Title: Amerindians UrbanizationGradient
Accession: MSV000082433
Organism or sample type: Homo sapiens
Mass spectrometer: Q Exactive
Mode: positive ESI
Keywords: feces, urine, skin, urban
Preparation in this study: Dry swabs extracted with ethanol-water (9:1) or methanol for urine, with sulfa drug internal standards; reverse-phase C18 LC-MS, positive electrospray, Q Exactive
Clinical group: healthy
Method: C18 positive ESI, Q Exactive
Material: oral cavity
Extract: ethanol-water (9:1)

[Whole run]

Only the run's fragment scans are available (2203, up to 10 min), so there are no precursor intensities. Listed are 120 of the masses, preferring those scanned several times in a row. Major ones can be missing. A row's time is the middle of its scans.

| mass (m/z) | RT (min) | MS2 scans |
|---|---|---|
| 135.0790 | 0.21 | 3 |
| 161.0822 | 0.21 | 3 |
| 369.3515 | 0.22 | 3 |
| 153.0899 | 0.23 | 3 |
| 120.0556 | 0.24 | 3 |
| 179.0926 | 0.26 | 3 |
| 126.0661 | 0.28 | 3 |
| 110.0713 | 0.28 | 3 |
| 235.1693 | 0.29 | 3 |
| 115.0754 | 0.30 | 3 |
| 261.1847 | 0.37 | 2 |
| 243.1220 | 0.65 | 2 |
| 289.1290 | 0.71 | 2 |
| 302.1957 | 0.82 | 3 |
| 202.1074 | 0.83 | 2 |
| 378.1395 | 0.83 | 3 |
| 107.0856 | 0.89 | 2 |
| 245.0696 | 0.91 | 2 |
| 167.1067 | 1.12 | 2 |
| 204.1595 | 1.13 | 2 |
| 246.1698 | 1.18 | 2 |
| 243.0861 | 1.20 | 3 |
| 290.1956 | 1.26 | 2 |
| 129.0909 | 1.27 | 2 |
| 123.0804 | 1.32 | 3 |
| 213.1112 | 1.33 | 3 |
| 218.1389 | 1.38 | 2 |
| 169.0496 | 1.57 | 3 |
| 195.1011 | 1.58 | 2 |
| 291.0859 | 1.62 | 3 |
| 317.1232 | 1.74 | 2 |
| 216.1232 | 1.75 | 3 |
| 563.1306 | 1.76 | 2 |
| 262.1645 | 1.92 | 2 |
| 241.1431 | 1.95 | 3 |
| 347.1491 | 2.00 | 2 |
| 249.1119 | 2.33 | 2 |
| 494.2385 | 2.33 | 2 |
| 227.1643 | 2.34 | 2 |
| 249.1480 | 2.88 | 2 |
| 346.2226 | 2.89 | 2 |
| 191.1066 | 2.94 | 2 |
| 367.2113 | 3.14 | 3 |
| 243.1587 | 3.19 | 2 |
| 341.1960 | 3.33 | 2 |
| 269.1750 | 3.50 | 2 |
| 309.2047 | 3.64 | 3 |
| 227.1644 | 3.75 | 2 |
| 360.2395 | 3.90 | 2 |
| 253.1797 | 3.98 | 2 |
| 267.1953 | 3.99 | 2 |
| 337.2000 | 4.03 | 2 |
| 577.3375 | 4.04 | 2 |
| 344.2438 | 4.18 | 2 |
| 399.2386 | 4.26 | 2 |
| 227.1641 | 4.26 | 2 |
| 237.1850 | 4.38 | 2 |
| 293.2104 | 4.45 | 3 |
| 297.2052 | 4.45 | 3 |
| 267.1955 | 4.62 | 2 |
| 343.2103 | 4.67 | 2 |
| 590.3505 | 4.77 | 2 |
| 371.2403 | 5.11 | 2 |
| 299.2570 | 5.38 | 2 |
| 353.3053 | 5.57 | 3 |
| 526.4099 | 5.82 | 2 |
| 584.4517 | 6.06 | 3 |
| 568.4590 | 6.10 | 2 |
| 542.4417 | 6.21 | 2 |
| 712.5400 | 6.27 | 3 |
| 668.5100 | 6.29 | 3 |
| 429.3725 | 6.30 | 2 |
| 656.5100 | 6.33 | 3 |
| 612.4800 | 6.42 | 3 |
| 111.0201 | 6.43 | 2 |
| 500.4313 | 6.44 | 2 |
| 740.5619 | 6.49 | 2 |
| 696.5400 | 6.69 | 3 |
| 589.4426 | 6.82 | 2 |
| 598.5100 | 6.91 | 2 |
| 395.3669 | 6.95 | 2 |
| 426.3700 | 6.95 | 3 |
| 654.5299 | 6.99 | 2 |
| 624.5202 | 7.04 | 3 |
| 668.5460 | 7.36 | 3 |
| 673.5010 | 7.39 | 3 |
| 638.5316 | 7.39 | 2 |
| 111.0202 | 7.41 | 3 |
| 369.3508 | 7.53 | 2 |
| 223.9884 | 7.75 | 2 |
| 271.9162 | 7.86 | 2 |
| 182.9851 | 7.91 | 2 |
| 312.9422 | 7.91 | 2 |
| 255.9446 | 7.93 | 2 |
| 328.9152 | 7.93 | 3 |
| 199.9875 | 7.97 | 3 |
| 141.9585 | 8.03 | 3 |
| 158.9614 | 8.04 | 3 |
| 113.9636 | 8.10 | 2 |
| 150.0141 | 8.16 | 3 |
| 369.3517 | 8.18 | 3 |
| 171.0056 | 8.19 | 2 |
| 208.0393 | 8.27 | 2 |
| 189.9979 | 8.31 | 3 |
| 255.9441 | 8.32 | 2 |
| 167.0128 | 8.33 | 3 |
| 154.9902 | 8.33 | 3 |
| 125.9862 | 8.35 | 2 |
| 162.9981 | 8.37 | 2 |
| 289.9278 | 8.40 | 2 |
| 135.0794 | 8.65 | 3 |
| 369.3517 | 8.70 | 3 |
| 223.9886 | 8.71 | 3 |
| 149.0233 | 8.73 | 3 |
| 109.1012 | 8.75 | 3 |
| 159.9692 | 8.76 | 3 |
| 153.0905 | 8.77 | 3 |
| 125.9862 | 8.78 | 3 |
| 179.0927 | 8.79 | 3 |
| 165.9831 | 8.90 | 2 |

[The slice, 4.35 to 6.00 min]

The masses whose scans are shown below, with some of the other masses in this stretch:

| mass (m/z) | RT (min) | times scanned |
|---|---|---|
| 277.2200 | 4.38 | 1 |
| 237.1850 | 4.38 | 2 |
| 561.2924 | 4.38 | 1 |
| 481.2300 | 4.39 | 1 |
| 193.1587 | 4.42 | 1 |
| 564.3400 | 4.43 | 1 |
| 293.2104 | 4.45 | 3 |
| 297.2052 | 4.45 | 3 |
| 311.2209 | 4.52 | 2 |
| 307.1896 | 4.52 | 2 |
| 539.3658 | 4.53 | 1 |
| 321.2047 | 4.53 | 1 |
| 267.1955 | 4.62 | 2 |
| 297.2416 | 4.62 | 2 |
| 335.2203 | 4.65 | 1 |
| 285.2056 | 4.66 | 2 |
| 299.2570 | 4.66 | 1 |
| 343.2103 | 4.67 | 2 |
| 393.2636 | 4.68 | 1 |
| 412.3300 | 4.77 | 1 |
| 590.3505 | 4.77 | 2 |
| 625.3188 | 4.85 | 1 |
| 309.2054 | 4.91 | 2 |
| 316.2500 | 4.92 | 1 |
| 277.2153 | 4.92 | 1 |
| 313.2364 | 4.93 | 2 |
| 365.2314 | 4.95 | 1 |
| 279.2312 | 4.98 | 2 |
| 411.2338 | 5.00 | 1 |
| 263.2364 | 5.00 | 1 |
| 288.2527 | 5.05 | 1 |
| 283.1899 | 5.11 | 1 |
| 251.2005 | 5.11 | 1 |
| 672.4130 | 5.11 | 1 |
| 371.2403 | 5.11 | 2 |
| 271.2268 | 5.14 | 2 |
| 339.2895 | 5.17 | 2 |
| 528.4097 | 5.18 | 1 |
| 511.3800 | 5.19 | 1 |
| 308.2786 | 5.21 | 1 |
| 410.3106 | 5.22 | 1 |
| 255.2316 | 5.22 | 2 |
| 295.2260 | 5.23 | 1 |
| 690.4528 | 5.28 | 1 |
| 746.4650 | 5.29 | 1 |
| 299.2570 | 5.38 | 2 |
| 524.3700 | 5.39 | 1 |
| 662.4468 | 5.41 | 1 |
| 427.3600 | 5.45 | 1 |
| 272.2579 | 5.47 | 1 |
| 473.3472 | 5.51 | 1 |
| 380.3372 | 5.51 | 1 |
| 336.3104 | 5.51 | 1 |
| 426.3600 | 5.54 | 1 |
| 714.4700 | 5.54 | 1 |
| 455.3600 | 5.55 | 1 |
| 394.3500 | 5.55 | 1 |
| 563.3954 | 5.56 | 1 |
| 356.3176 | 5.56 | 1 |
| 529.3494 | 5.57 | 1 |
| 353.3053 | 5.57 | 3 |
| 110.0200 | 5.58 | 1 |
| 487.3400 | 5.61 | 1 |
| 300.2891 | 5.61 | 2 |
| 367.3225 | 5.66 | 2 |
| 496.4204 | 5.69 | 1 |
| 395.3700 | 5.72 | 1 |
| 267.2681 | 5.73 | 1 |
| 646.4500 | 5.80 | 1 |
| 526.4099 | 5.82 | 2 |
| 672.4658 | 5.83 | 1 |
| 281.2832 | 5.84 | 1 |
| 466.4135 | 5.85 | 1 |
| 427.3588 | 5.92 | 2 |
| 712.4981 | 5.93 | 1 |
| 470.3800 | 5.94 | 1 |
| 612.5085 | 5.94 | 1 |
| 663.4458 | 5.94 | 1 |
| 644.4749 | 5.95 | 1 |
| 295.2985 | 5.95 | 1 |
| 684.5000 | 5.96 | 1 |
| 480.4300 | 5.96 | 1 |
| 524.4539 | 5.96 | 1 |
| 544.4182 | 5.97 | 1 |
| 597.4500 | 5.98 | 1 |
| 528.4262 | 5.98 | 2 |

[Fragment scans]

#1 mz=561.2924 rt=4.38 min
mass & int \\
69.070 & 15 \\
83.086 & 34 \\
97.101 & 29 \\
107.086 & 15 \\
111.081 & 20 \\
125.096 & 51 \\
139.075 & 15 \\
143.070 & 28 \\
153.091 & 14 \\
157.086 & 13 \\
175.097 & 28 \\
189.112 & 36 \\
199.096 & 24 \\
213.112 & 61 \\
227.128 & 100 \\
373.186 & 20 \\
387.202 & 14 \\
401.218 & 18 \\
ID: Ion formula probably C27H45O12+.
Fragment ions: m/z 401.218 C20H33O8+ (C7H12O4 lost) | m/z 387.202 C19H31O8+ (C8H14O4 lost) | m/z 373.186 C18H29O8+ (C9H16O4 lost) | m/z 227.128 C12H19O4+ | m/z 213.112 C11H17O4+ | m/z 199.096 C10H15O4+ | m/z 189.112 C9H17O4+ | m/z 175.097 C8H15O4+ | m/z 157.086 C8H13O3+ | m/z 153.091 C9H13O2+ | m/z 143.070 C7H11O3+ | m/z 139.075 C8H11O2+ | m/z 111.081 C7H11O+ | m/z 107.086 C8H11+ | m/z 97.101 C7H13+ | m/z 83.086 C6H11+ | m/z 69.070 C5H9+

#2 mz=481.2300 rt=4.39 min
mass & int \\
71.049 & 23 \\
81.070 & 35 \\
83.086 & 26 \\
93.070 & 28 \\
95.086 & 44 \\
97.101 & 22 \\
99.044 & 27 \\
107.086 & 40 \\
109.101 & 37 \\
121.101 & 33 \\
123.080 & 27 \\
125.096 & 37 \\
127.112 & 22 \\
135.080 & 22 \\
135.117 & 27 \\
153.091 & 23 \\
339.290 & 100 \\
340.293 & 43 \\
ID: Low-mass fragments fit 135.117 C10H15+, 127.112 C8H15O+, 109.101 C8H13+, 107.086 C8H11+, 97.101 C7H13+, 95.086 C7H11+, 93.070 C7H9+, 83.086 C6H11+, 81.070 C6H9+, 71.049 C4H7O+.

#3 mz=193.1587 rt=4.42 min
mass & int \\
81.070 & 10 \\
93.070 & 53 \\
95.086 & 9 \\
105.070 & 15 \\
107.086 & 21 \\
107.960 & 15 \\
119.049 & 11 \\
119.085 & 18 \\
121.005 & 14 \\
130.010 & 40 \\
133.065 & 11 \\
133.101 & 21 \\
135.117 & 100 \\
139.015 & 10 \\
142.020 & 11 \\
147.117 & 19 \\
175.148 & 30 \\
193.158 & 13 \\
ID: Ion C13H21O+, likely [M+H]+ of C13H20O; structure open. Estimated probability 0.80.
Candidates for C13H20O [M+H]+, with the chance of each: 0.20 1-(3-methyl-6-prop-1-en-2-ylcyclohex-2-en-1-yl)propan-2-one, C=C(C)C1CCC(C)=CC1CC(C)=O | 0.05 4-(6,6-dimethyl-2-bicyclo[3.1.1]hept-2-enyl)butan-2-one, CC(=O)CCC1=CCC2CC1C2(C)C | 0.04 CC(=O)CCC1=C(C)C=CCC1(C)C | 0.71 something else
Fragment ions: m/z 193.158 C13H21O+ (precursor) | m/z 175.148 C13H19+ (H2O lost) | m/z 147.117 C11H15+ (C2H6O lost) | m/z 135.117 C10H15+ (C3H6O lost) | m/z 119.085 C9H11+ (C4H10O lost) | m/z 107.086 C8H11+ (C5H10O lost) | m/z 105.070 C8H9+ (C5H12O lost) | m/z 95.086 C7H11+ (C6H10O lost) | m/z 93.070 C7H9+ (C6H12O lost) | m/z 81.070 C6H9+ (C7H12O lost)

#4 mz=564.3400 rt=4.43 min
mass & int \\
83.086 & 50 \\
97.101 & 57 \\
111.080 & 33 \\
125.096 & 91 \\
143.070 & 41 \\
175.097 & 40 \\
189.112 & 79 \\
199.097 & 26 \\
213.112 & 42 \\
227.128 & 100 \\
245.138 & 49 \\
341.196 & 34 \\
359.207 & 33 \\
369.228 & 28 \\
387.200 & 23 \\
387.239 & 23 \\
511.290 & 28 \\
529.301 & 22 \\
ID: Ion formula probably C27H50NO11+.
Fragment ions: m/z 529.301 C27H45O10+ (H2O + NH3 lost) | m/z 511.290 C27H43O9+ (2 H2O + NH3 lost) | m/z 387.239 C20H35O7+ (C7H15NO4 lost) | m/z 387.200 C19H31O8+ (C8H19NO3 lost) | m/z 369.228 C20H33O6+ (C7H17NO5 lost) | m/z 359.207 C18H31O7+ | m/z 341.196 C18H29O6+ | m/z 245.138 C12H21O5+ | m/z 227.128 C12H19O4+ | m/z 213.112 C11H17O4+ | m/z 199.097 C10H15O4+ | m/z 189.112 C9H17O4+ | m/z 175.097 C8H15O4+ | m/z 143.070 C7H11O3+ | m/z 111.080 C7H11O+ | m/z 97.101 C7H13+ | m/z 83.086 C6H11+

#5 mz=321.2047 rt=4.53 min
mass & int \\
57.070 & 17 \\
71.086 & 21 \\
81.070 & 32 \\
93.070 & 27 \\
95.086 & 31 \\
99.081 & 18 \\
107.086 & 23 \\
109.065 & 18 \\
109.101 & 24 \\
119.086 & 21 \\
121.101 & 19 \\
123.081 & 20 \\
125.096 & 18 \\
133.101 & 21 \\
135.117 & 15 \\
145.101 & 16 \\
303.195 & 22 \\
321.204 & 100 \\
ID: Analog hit: FA 18:3;O2 | [M+H-H2O]+ | delta +27.9949 | +CO. 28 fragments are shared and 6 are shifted. Ion formula C19H29O4+. The scaffold is a hypothesis.
Fragment ions: m/z 321.204 C19H29O4+ (precursor) | m/z 303.195 C19H27O3+ (H2O lost) | m/z 145.101 C11H13+ (C8H16O4 lost) | m/z 135.117 C10H15+ (C9H14O4 lost) | m/z 119.086 C9H11+ | m/z 109.101 C8H13+ | m/z 109.065 C7H9O+ | m/z 107.086 C8H11+ | m/z 95.086 C7H11+ | m/z 93.070 C7H9+ | m/z 81.070 C6H9+

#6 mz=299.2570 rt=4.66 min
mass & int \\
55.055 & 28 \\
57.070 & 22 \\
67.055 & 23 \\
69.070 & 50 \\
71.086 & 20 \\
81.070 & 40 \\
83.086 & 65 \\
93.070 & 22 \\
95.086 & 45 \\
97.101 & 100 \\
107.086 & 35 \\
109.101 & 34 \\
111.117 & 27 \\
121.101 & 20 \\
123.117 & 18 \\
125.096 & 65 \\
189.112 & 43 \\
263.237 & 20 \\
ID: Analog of FA 18:2;O; mass difference +2.0157, +H2. 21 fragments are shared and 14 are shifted. Formula C18H34O3, [M+H]+. Likely change: two more hydrogens (a reduced form). The formula is firmer than the structure.
Fragment ions: m/z 263.237 C18H31O+ (2 H2O lost) | m/z 123.117 C9H15+ (C9H20O3 lost) | m/z 111.117 C8H15+ (C10H20O3 lost) | m/z 109.101 C8H13+ (C10H22O3 lost) | m/z 107.086 C8H11+ | m/z 97.101 C7H13+ | m/z 95.086 C7H11+ | m/z 93.070 C7H9+ | m/z 83.086 C6H11+ | m/z 81.070 C6H9+ | m/z 71.086 C5H11+ | m/z 69.070 C5H9+ | m/z 67.055 C5H7+ | m/z 57.070 C4H9+ | m/z 55.055 C4H7+

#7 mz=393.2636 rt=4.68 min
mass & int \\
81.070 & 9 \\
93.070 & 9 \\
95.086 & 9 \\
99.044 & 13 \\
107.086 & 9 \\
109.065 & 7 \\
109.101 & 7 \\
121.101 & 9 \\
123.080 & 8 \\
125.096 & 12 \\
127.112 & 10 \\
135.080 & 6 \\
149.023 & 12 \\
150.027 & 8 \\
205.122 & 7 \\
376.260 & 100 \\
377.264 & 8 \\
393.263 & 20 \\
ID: Ion formula probably C23H37O5+. Estimated probability 0.76.
Fragment ions: m/z 393.263 C23H37O5+ (precursor) | m/z 376.260 C23H36O4+• | m/z 205.122 C13H17O2+ (C10H20O3 lost) | m/z 149.023 C8H5O3+ | m/z 127.112 C8H15O+ | m/z 109.101 C8H13+ | m/z 109.065 C7H9O+ | m/z 107.086 C8H11+ | m/z 99.044 C5H7O2+ | m/z 95.086 C7H11+ | m/z 93.070 C7H9+ | m/z 81.070 C6H9+

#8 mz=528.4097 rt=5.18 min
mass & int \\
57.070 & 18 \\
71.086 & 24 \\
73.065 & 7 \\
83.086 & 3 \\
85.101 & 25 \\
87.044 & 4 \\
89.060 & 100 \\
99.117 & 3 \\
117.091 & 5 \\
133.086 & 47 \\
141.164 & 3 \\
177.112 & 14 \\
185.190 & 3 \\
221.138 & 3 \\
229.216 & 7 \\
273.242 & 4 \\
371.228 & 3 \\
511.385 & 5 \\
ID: Likely CCCCCCCCCCOCCOCCOCCOCCOCCOCCOCCOCCO or a close isomer (C26H54O9, [M+NH4]+). Estimated probability 0.71.
Fragment ions: m/z 511.385 C26H55O9+ (NH3 lost) | m/z 229.216 C14H29O2+ | m/z 177.112 C8H17O4+ | m/z 117.091 C6H13O2+ | m/z 89.060 C4H9O2+ | m/z 87.044 C4H7O2+ | m/z 85.101 C6H13+ | m/z 73.065 C4H9O+ | m/z 71.086 C5H11+ | m/z 57.070 C4H9+

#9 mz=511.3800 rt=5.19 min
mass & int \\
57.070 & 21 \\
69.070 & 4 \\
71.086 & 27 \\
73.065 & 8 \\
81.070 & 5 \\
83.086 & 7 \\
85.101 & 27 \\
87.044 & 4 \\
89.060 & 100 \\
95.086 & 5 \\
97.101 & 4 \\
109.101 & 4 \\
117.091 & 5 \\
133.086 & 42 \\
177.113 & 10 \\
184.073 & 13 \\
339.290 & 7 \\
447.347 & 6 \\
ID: Appears at about the same time as scan 8, and the two masses fit one molecule, C26H54O9, as [M+NH4]+ there and [M+H]+ here. So this ion is probably C26H55O9+.
Candidates for C26H54O9 [M+H]+, with the chance of each: 0.43 CCCCCCCCCCOCCOCCOCCOCCOCCOCCOCCOCCO | 0.57 something else
Fragment ions: m/z 177.113 C8H17O4+ | m/z 117.091 C6H13O2+ | m/z 109.101 C8H13+ | m/z 97.101 C7H13+ | m/z 95.086 C7H11+ | m/z 89.060 C4H9O2+ | m/z 87.044 C4H7O2+ | m/z 85.101 C6H13+ | m/z 83.086 C6H11+ | m/z 81.070 C6H9+ | m/z 73.065 C4H9O+ | m/z 71.086 C5H11+ | m/z 69.070 C5H9+ | m/z 57.070 C4H9+

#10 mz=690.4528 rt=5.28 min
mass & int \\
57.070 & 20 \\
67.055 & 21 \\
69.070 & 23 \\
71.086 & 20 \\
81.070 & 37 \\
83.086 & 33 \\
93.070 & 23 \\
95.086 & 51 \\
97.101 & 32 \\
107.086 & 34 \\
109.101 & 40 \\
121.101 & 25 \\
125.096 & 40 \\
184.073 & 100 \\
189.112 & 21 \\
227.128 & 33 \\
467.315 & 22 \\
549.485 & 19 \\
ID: Level 4: C39H65NO7P+.
Fragment ions: m/z 227.128 C12H19O4+ | m/z 189.112 C9H17O4+ | m/z 184.073 C5H15NO4P+ | m/z 109.101 C8H13+ | m/z 107.086 C8H11+ | m/z 97.101 C7H13+ | m/z 95.086 C7H11+ | m/z 93.070 C7H9+ | m/z 83.086 C6H11+ | m/z 81.070 C6H9+ | m/z 71.086 C5H11+ | m/z 69.070 C5H9+ | m/z 67.055 C5H7+ | m/z 57.070 C4H9+

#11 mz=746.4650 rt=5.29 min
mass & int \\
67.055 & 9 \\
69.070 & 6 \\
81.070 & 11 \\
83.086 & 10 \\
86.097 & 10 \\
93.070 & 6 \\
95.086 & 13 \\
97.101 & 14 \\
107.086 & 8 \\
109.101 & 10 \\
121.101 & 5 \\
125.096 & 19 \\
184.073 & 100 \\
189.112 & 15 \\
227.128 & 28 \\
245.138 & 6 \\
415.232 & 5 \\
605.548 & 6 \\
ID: Low-mass fragments fit 109.101 C8H13+, 107.086 C8H11+, 97.101 C7H13+, 95.086 C7H11+, 93.070 C7H9+, 86.097 C5H12N+, 83.086 C6H11+, 81.070 C6H9+, 69.070 C5H9+, 67.055 C5H7+.

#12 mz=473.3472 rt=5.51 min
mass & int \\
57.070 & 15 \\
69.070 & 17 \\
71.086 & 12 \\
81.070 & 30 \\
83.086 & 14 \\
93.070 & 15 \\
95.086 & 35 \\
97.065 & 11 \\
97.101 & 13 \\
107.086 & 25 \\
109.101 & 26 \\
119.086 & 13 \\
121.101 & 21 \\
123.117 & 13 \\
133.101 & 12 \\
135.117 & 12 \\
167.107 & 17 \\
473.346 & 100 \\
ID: Ion C24H50NaO7+, likely [M+Na]+ of C24H50O7; structure open. This ion alone may not settle the call. Estimated probability 0.72.
Fragment ions: m/z 473.346 C24H50NaO7+ (precursor) | m/z 167.107 C10H15O2+ | m/z 135.117 C10H15+ | m/z 123.117 C9H15+ | m/z 119.086 C9H11+ | m/z 109.101 C8H13+ | m/z 107.086 C8H11+ | m/z 97.101 C7H13+ | m/z 97.065 C6H9O+ | m/z 95.086 C7H11+ | m/z 93.070 C7H9+ | m/z 83.086 C6H11+ | m/z 81.070 C6H9+ | m/z 71.086 C5H11+ | m/z 69.070 C5H9+ | m/z 57.070 C4H9+

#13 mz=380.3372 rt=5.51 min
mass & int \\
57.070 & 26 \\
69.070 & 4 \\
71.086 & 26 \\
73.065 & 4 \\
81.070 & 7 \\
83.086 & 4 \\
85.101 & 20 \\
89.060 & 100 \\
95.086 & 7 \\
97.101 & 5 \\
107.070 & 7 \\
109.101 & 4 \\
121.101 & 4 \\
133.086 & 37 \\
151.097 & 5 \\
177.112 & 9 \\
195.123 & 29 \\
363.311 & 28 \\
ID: Likely 3,6,9,12-Tetraoxatetracosan-1-ol, CCCCCCCCCCCCOCCOCCOCCOCCO or a close isomer (C20H42O5, [M+NH4]+). Estimated probability 0.78. Likely class: Organooxygen compounds.
Fragment ions: m/z 363.311 C20H43O5+ (NH3 lost) | m/z 195.123 C8H19O5+ (C12H27N lost) | m/z 151.097 C6H15O4+ | m/z 109.101 C8H13+ | m/z 107.070 C4H11O3+ | m/z 97.101 C7H13+ | m/z 95.086 C7H11+ | m/z 85.101 C6H13+ | m/z 83.086 C6H11+ | m/z 81.070 C6H9+ | m/z 71.086 C5H11+ | m/z 69.070 C5H9+ | m/z 57.070 C4H9+

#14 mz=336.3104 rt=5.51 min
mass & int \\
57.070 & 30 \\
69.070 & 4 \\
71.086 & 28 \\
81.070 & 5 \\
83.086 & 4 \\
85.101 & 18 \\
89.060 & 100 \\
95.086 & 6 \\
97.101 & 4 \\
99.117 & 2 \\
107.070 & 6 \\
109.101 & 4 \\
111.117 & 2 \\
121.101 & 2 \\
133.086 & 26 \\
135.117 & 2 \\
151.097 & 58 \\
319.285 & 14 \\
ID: Likely Triethylene Glycol Monododecyl Ether, CCCCCCCCCCCCOCCOCCOCCO or a close isomer (C18H38O4, [M+NH4]+). Estimated probability 0.79.
Fragment ions: m/z 319.285 C18H39O4+ (NH3 lost) | m/z 151.097 C6H15O4+ (C12H27N lost) | m/z 107.070 C4H11O3+ | m/z 97.101 C7H13+ | m/z 95.086 C7H11+ | m/z 85.101 C6H13+ | m/z 83.086 C6H11+ | m/z 81.070 C6H9+ | m/z 71.086 C5H11+ | m/z 69.070 C5H9+ | m/z 57.070 C4H9+

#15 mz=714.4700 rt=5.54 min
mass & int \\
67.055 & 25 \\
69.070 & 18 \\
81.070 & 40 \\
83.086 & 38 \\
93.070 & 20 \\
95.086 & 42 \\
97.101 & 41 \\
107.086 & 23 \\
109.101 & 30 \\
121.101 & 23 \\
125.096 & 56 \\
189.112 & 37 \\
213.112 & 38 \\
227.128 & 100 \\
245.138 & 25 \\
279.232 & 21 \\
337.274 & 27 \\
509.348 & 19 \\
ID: [M+NH4]+ of C40H60N2O8; best candidate, uncertain: Antioxidant 697, CC(C)(C)c1cc(CCC(=O)OCCNC(=O)C(=O)NCCOC(=O)CCc2cc(C(C)(C)C)c(O)c(C(C)(C)C)c2)cc(C(C)(C)C)c1O. This scan alone may not settle the call. Estimated probability 0.70.
Candidates for C40H60N2O8 [M+NH4]+, with the chance of each: 0.70 Antioxidant 697, CC(C)(C)c1cc(CCC(=O)OCCNC(=O)C(=O)NCCOC(=O)CCc2cc(C(C)(C)C)c(O)c(C(C)(C)C)c2)cc(C(C)(C)C)c1O | 0.30 something else
Fragment ions: m/z 509.348 C29H49O7+ | m/z 337.274 C21H37O3+ | m/z 279.232 C18H31O2+ | m/z 245.138 C12H21O5+ | m/z 227.128 C12H19O4+ | m/z 213.112 C11H17O4+ | m/z 189.112 C9H17O4+ | m/z 109.101 C8H13+ | m/z 107.086 C8H11+ | m/z 97.101 C7H13+ | m/z 95.086 C7H11+ | m/z 93.070 C7H9+ | m/z 83.086 C6H11+ | m/z 81.070 C6H9+ | m/z 69.070 C5H9+ | m/z 67.055 C5H7+

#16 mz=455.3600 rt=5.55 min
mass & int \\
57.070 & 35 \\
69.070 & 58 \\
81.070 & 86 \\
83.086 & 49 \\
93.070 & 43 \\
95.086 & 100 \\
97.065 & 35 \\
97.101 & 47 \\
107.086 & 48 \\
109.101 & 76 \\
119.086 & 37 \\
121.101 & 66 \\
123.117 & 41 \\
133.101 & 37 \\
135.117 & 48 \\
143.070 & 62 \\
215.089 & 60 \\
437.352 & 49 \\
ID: Mass differences fit H2O to 437.352. Low-mass fragments fit 135.117 C10H15+, 123.117 C9H15+, 119.086 C9H11+, 109.101 C8H13+, 107.086 C8H11+, 97.101 C7H13+, 95.086 C7H11+, 93.070 C7H9+, 83.086 C6H11+, 81.070 C6H9+, 69.070 C5H9+, 57.070 C4H9+. Formula candidates: C24H47N4O4+, score 0.21.

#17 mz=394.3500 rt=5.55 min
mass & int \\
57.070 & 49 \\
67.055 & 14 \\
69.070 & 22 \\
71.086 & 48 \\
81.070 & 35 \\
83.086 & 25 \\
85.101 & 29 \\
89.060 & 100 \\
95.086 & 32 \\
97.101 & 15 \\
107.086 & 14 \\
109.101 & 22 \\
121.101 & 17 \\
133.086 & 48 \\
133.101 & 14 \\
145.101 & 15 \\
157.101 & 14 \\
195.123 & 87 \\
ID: Ion C21H48NO5+, likely [M+NH4]+ of C21H44O5; structure open. Estimated probability 0.85. Likely class: Organooxygen compounds. This scan alone may not settle the call.
Candidates for C21H44O5 [M+NH4]+, with the chance of each: 0.10 2-[2-[2-(2-tridecoxyethoxy)ethoxy]ethoxy]ethanol, CCCCCCCCCCCCCOCCOCCOCCOCCO | 0.05 2-[2-[2-(2-tridecan-7-yloxyethoxy)ethoxy]ethoxy]ethanol, CCCCCCC(CCCCCC)OCCOCCOCCOCCO | 0.04 CCCCCCCCCCCC(C)OCCOCCOCCOCCO (in silico) | 0.81 something else
Fragment ions: m/z 195.123 C8H19O5+ (C13H29N lost) | m/z 145.101 C11H13+ | m/z 109.101 C8H13+ | m/z 107.086 C8H11+ | m/z 97.101 C7H13+ | m/z 95.086 C7H11+ | m/z 85.101 C6H13+ | m/z 83.086 C6H11+ | m/z 81.070 C6H9+ | m/z 71.086 C5H11+ | m/z 69.070 C5H9+ | m/z 67.055 C5H7+ | m/z 57.070 C4H9+

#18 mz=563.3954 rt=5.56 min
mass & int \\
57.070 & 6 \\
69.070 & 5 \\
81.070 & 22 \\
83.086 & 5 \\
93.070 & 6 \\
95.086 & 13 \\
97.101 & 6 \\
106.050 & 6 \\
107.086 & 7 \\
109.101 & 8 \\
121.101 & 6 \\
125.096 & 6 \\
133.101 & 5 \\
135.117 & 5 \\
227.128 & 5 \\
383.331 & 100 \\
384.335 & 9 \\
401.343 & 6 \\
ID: Ion formula probably C33H55O7+. Estimated probability 0.51.
Fragment ions: m/z 401.343 C27H45O2+ (C6H10O5 lost) | m/z 383.331 C27H43O+ (C6H12O6 lost) | m/z 227.128 C12H19O4+ | m/z 135.117 C10H15+ | m/z 109.101 C8H13+ | m/z 107.086 C8H11+ | m/z 97.101 C7H13+ | m/z 95.086 C7H11+ | m/z 93.070 C7H9+ | m/z 83.086 C6H11+ | m/z 81.070 C6H9+ | m/z 69.070 C5H9+ | m/z 57.070 C4H9+

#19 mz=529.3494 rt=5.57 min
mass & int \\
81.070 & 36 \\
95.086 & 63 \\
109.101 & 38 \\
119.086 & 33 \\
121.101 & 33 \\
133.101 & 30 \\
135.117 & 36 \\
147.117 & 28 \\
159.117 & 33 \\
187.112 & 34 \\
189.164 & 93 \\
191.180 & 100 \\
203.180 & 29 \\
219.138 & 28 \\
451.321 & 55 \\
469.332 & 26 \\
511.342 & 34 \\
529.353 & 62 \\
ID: Ion C30H50NaO6+, likely [M+Na]+ of C30H50O6; structure open. This scan alone may not settle the call. Estimated probability 0.75.
Fragment ions: m/z 529.353 C30H50NaO6+ (precursor) | m/z 511.342 C30H48NaO5+ (H2O lost) | m/z 219.138 C14H19O2+ | m/z 203.180 C15H23+ | m/z 191.180 C14H23+ | m/z 189.164 C14H21+ | m/z 187.112 C13H15O+ | m/z 159.117 C12H15+ | m/z 147.117 C11H15+ | m/z 135.117 C10H15+ | m/z 119.086 C9H11+ | m/z 109.101 C8H13+ | m/z 95.086 C7H11+ | m/z 81.070 C6H9+

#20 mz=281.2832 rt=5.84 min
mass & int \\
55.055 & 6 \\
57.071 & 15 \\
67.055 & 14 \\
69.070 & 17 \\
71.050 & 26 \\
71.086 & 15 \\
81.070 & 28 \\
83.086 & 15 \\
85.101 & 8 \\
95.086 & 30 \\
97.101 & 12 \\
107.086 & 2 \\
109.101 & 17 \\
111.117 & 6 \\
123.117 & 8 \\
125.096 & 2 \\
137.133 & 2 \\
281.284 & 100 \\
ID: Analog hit: FOH 18:2 | [M+H]+ | delta +14.0157 | +CH2. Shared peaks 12, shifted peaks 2. So [M+H]+ of C19H36O. Suggests one more CH2 (methylated form or homolog). Treat the relationship as a lead only.
Fragment ions: m/z 281.284 C19H37O+ (precursor) | m/z 137.133 C10H17+ (C9H20O lost) | m/z 123.117 C9H15+ (C10H22O lost) | m/z 111.117 C8H15+ (C11H22O lost) | m/z 109.101 C8H13+ (C11H24O lost) | m/z 97.101 C7H13+ (C12H24O lost) | m/z 95.086 C7H11+ (C12H26O lost) | m/z 85.101 C6H13+ (C13H24O lost) | m/z 83.086 C6H11+ (C13H26O lost) | m/z 81.070 C6H9+ | m/z 71.086 C5H11+ | m/z 71.050 C4H7O+ | m/z 69.070 C5H9+ | m/z 67.055 C5H7+ | m/z 57.071 C4H9+ | m/z 55.055 C4H7+

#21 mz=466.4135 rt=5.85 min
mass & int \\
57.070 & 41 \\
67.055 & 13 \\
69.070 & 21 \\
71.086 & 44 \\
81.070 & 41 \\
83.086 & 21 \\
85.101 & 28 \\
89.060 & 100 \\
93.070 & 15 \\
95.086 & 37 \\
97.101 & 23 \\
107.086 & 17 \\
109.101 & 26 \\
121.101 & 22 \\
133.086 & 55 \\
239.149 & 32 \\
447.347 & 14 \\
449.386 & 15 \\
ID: Ion C25H56NO6+, likely [M+NH4]+ of C25H52O6; structure open. Estimated probability 0.92.
Candidates for C25H52O6 [M+NH4]+, with the chance of each: 0.29 CCCCCCCCCCCCCCCOCCOCCOCCOCCOCCO | 0.03 CC(C)CCCC(C)CCCC(C)CCOCCOCCOCCOCCOCCO | 0.68 something else
Fragment ions: m/z 449.386 C25H53O6+ (NH3 lost) | m/z 239.149 C10H23O6+ | m/z 109.101 C8H13+ | m/z 107.086 C8H11+ | m/z 97.101 C7H13+ | m/z 95.086 C7H11+ | m/z 93.070 C7H9+ | m/z 85.101 C6H13+ | m/z 83.086 C6H11+ | m/z 81.070 C6H9+ | m/z 71.086 C5H11+ | m/z 69.070 C5H9+ | m/z 67.055 C5H7+ | m/z 57.070 C4H9+

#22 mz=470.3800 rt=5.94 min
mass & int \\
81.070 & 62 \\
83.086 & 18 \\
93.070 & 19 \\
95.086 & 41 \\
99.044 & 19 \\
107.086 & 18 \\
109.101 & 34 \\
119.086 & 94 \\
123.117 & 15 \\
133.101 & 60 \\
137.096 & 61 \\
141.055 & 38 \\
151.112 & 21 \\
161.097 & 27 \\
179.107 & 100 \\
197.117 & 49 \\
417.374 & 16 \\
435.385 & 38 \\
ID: Low-mass fragments fit 151.112 C10H15O+, 123.117 C9H15+, 119.086 C9H11+, 109.101 C8H13+, 107.086 C8H11+, 95.086 C7H11+, 93.070 C7H9+, 83.086 C6H11+, 81.070 C6H9+.

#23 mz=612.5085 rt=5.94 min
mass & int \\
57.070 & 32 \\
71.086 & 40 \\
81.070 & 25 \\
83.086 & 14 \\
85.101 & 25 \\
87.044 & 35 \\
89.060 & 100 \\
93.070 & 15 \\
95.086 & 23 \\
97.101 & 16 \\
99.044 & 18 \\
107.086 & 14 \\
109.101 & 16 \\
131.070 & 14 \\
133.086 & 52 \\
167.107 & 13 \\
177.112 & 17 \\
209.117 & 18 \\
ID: [M+NH4]+ of C32H66O9; a weak lead is CCCCCCCCCCCCCCCCOCCOCCOCCOCCOCCOCCOCCOCCO or something close to it. This scan alone may not settle the call. Estimated probability 0.60.
Fragment ions: m/z 209.117 C12H17O3+ | m/z 167.107 C10H15O2+ | m/z 131.070 C6H11O3+ | m/z 109.101 C8H13+ | m/z 107.086 C8H11+ | m/z 99.044 C5H7O2+ | m/z 97.101 C7H13+ | m/z 95.086 C7H11+ | m/z 93.070 C7H9+ | m/z 87.044 C4H7O2+ | m/z 85.101 C6H13+ | m/z 83.086 C6H11+ | m/z 81.070 C6H9+ | m/z 71.086 C5H11+ | m/z 57.070 C4H9+

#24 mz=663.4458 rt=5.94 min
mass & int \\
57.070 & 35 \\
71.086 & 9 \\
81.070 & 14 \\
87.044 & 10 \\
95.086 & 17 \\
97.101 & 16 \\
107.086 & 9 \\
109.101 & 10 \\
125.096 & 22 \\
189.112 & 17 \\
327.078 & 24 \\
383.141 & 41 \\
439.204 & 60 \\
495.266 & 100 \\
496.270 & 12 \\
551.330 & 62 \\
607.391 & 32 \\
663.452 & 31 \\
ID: The ion is C36H64NaO9+. This ion alone may not settle the call. Much of the strong signal is not assigned to this ion.

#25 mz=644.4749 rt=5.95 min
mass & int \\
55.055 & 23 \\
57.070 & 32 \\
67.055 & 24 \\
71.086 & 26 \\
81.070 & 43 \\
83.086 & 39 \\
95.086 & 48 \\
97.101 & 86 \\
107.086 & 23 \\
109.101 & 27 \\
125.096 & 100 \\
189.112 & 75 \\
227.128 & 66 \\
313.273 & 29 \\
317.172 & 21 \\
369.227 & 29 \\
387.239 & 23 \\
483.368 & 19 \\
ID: Ion formula probably C35H66NO9+. This scan alone may not settle the call. Estimated probability 0.73.
Fragment ions: m/z 483.368 C28H51O6+ (C7H15NO3 lost) | m/z 387.239 C20H35O7+ | m/z 369.227 C20H33O6+ | m/z 313.273 C19H37O3+ | m/z 227.128 C12H19O4+ | m/z 189.112 C9H17O4+ | m/z 109.101 C8H13+ | m/z 107.086 C8H11+ | m/z 97.101 C7H13+ | m/z 95.086 C7H11+ | m/z 83.086 C6H11+ | m/z 81.070 C6H9+ | m/z 71.086 C5H11+ | m/z 67.055 C5H7+ | m/z 57.070 C4H9+ | m/z 55.055 C4H7+

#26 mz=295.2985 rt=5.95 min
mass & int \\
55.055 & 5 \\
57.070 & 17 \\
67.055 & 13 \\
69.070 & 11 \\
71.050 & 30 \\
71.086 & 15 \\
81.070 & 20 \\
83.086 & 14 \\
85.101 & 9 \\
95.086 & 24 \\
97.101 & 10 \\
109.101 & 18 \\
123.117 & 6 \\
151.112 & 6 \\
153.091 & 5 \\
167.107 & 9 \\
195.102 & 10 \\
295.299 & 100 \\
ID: Ion formula probably C20H39O+. Estimated probability 0.63.
Fragment ions: m/z 295.299 C20H39O+ (precursor) | m/z 123.117 C9H15+ (C11H24O lost) | m/z 109.101 C8H13+ (C12H26O lost) | m/z 97.101 C7H13+ (C13H26O lost) | m/z 95.086 C7H11+ | m/z 85.101 C6H13+ | m/z 83.086 C6H11+ | m/z 81.070 C6H9+ | m/z 71.086 C5H11+ | m/z 71.050 C4H7O+ | m/z 69.070 C5H9+ | m/z 67.055 C5H7+ | m/z 57.070 C4H9+ | m/z 55.055 C4H7+

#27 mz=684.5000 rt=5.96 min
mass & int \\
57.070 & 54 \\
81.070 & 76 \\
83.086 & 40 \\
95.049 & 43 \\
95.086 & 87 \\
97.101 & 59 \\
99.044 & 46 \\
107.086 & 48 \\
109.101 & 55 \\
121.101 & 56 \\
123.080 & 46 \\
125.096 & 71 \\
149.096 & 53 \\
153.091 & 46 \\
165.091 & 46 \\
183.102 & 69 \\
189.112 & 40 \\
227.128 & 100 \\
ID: Low-mass fragments fit 109.101 C8H13+, 107.086 C8H11+, 97.101 C7H13+, 95.086 C7H11+, 83.086 C6H11+, 81.070 C6H9+, 57.070 C4H9+.

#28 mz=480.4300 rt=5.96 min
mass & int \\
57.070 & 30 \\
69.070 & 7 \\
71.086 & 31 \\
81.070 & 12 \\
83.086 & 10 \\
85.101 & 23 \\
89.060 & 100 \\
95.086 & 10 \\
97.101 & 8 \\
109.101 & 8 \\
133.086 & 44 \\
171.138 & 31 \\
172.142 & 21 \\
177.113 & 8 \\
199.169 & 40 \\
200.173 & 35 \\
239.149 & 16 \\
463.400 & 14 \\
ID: [M+NH4]+ of C26H54O6; a weak lead is 2-[2-[2-[2-(2-hexadecoxyethoxy)ethoxy]ethoxy]ethoxy]ethanol, CCCCCCCCCCCCCCCCOCCOCCOCCOCCOCCO or something close to it. Estimated probability 0.51.
Candidates for C26H54O6 [M+NH4]+, with the chance of each: 0.35 2-[2-[2-[2-(2-hexadecoxyethoxy)ethoxy]ethoxy]ethoxy]ethanol, CCCCCCCCCCCCCCCCOCCOCCOCCOCCOCCO | 0.65 something else
Fragment ions: m/z 463.400 C26H55O6+ (NH3 lost) | m/z 239.149 C10H23O6+ | m/z 199.169 C12H23O2+ | m/z 171.138 C10H19O2+ | m/z 109.101 C8H13+ | m/z 97.101 C7H13+ | m/z 95.086 C7H11+ | m/z 85.101 C6H13+ | m/z 83.086 C6H11+ | m/z 81.070 C6H9+ | m/z 71.086 C5H11+ | m/z 69.070 C5H9+ | m/z 57.070 C4H9+

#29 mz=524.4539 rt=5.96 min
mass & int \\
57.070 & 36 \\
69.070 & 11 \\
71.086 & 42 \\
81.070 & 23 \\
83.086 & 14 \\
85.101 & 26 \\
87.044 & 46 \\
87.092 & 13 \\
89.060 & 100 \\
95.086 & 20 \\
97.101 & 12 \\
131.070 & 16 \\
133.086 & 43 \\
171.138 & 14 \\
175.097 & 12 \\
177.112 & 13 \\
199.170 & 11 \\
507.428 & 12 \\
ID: Ion formula probably C28H62NO7+. Estimated probability 0.54.
Candidates for C28H58O7 [M+NH4]+, with the chance of each: 0.44 CCCCCCCCCCCCCCCCOCCOCCOCCOCCOCCOCCO | 0.56 something else
Fragment ions: m/z 507.428 C28H59O7+ (NH3 lost) | m/z 199.170 C12H23O2+ | m/z 175.097 C8H15O4+ | m/z 171.138 C10H19O2+ | m/z 131.070 C6H11O3+ | m/z 97.101 C7H13+ | m/z 95.086 C7H11+ | m/z 87.044 C4H7O2+ | m/z 85.101 C6H13+ | m/z 83.086 C6H11+ | m/z 81.070 C6H9+ | m/z 71.086 C5H11+ | m/z 69.070 C5H9+ | m/z 57.070 C4H9+

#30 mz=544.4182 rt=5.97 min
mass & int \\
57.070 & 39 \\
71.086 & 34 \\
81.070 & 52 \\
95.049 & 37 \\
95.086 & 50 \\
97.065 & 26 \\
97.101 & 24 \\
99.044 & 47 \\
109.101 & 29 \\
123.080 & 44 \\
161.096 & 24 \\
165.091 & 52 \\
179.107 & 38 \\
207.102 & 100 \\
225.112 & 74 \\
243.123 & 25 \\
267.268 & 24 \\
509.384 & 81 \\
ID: Ion C30H58NO7+, likely [M+NH4]+ of C30H54O7; structure open. Estimated probability 0.84.
Fragment ions: m/z 509.384 C30H53O6+ (H2O + NH3 lost) | m/z 267.268 C18H35O+ | m/z 243.123 C12H19O5+ | m/z 225.112 C12H17O4+ | m/z 207.102 C12H15O3+ | m/z 179.107 C11H15O2+ | m/z 165.091 C10H13O2+ | m/z 161.096 C11H13O+ | m/z 109.101 C8H13+ | m/z 99.044 C5H7O2+ | m/z 97.101 C7H13+ | m/z 97.065 C6H9O+ | m/z 95.086 C7H11+ | m/z 95.049 C6H7O+ | m/z 81.070 C6H9+ | m/z 71.086 C5H11+ | m/z 57.070 C4H9+

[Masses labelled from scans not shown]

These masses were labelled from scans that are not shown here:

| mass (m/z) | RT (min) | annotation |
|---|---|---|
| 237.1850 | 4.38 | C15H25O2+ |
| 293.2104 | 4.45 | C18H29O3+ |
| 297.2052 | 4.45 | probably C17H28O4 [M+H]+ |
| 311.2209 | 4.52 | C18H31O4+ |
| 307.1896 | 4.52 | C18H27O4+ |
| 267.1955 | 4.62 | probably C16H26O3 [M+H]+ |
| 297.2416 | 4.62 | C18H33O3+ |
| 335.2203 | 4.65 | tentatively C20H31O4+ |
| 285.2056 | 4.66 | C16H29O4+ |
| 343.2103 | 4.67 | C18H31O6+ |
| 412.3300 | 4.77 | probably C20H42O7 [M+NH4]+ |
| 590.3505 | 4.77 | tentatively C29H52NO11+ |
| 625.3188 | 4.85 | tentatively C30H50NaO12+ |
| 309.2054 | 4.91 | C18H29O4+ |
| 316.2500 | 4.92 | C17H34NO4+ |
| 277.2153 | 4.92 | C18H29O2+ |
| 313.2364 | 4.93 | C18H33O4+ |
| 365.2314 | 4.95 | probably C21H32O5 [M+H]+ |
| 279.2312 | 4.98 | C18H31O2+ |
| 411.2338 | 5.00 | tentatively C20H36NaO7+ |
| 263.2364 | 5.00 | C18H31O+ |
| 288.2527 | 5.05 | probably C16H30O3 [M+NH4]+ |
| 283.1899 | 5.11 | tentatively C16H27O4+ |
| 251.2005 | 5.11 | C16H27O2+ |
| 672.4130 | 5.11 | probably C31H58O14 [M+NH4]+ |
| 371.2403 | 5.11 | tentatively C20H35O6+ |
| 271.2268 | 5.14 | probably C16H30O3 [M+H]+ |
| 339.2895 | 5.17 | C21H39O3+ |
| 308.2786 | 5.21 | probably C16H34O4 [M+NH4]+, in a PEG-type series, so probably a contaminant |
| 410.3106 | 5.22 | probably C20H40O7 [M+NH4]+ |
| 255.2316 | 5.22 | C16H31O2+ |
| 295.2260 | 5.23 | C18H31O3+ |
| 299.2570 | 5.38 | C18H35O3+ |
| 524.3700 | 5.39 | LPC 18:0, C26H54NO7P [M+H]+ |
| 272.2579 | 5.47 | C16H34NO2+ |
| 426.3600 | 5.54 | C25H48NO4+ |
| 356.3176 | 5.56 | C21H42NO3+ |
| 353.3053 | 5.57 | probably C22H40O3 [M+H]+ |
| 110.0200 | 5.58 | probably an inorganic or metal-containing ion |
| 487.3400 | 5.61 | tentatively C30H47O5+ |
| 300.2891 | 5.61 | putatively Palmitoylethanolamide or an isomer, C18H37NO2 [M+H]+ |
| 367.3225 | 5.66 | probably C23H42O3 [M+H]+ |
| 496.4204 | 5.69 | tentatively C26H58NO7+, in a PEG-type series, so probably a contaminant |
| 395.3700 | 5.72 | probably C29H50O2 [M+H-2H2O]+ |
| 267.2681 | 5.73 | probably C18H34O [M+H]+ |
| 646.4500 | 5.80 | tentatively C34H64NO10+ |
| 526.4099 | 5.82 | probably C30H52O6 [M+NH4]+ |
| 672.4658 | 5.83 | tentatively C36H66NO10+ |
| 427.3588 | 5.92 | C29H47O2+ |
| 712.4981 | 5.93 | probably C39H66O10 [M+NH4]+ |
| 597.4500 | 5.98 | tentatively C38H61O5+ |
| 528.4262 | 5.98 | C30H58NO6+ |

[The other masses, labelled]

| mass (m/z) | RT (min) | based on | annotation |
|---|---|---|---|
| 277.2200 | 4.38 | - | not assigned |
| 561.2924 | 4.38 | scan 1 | tentatively C27H45O12+ |
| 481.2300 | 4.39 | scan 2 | not assigned |
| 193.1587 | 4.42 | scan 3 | probably C13H20O [M+H]+ |
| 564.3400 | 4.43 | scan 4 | tentatively C27H50NO11+ |
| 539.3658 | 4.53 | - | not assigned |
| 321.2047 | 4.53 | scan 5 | C19H29O4+ |
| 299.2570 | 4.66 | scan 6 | probably C18H34O3 [M+H]+ |
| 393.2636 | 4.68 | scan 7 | tentatively C23H37O5+ |
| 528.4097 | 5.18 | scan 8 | likely CCCCCCCCCCOCCOCCOCCOCCOCCOCCOCCOCCO or an isomer, C26H54O9 [M+NH4]+, usually a lab contaminant |
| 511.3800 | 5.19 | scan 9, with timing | probably [M+H]+ of the molecule that gives 528.4097 (likely CCCCCCCCCCOCCOCCOCCOCCOCCOCCOCCOCCO or an isomer), usually a lab contaminant |
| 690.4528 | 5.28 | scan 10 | C39H65NO7P+ |
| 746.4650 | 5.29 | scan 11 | not assigned |
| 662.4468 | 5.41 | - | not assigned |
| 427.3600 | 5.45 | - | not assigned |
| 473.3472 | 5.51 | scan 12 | probably C24H50O7 [M+Na]+ |
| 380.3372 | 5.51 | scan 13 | likely 3,6,9,12-Tetraoxatetracosan-1-ol or an isomer, C20H42O5 [M+NH4]+, usually a lab contaminant |
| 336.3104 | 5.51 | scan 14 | likely Triethylene Glycol Monododecyl Ether or an isomer, C18H38O4 [M+NH4]+, usually a lab contaminant |
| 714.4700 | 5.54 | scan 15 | tentatively Antioxidant 697, C40H60N2O8 [M+NH4]+, usually a lab contaminant |
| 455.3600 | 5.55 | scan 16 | not assigned |
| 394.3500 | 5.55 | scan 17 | probably C21H44O5 [M+NH4]+ |
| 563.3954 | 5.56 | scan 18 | tentatively C33H55O7+ |
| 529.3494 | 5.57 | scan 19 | probably C30H50O6 [M+Na]+ |
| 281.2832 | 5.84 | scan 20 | probably C19H36O [M+H]+ |
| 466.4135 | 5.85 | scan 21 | probably C25H52O6 [M+NH4]+ |
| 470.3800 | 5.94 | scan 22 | not assigned |
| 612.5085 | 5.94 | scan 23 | tentatively CCCCCCCCCCCCCCCCOCCOCCOCCOCCOCCOCCOCCOCCO or an isomer, C32H66O9 [M+NH4]+, usually a lab contaminant |
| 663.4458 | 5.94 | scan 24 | probably C36H64NaO9+ (the spectrum may be mixed) |
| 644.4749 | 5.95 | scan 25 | tentatively C35H66NO9+ |
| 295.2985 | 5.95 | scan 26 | tentatively C20H39O+ |
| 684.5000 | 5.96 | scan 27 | not assigned |
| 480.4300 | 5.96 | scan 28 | tentatively 2-[2-[2-[2-(2-hexadecoxyethoxy)ethoxy]ethoxy]ethoxy]ethanol or an isomer, C26H54O6 [M+NH4]+, usually a lab contaminant |
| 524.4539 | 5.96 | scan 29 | tentatively C28H62NO7+ |
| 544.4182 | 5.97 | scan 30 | probably C30H54O7 [M+NH4]+ |

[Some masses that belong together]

- At 5.18 min, 2 masses probably come from one molecule, likely CCCCCCCCCCOCCOCCOCCOCCOCCOCCOCCOCCO or an isomer (C26H54O9), usually a lab contaminant: 528.4097 [M+NH4]+ and 511.3800 [M+H]+.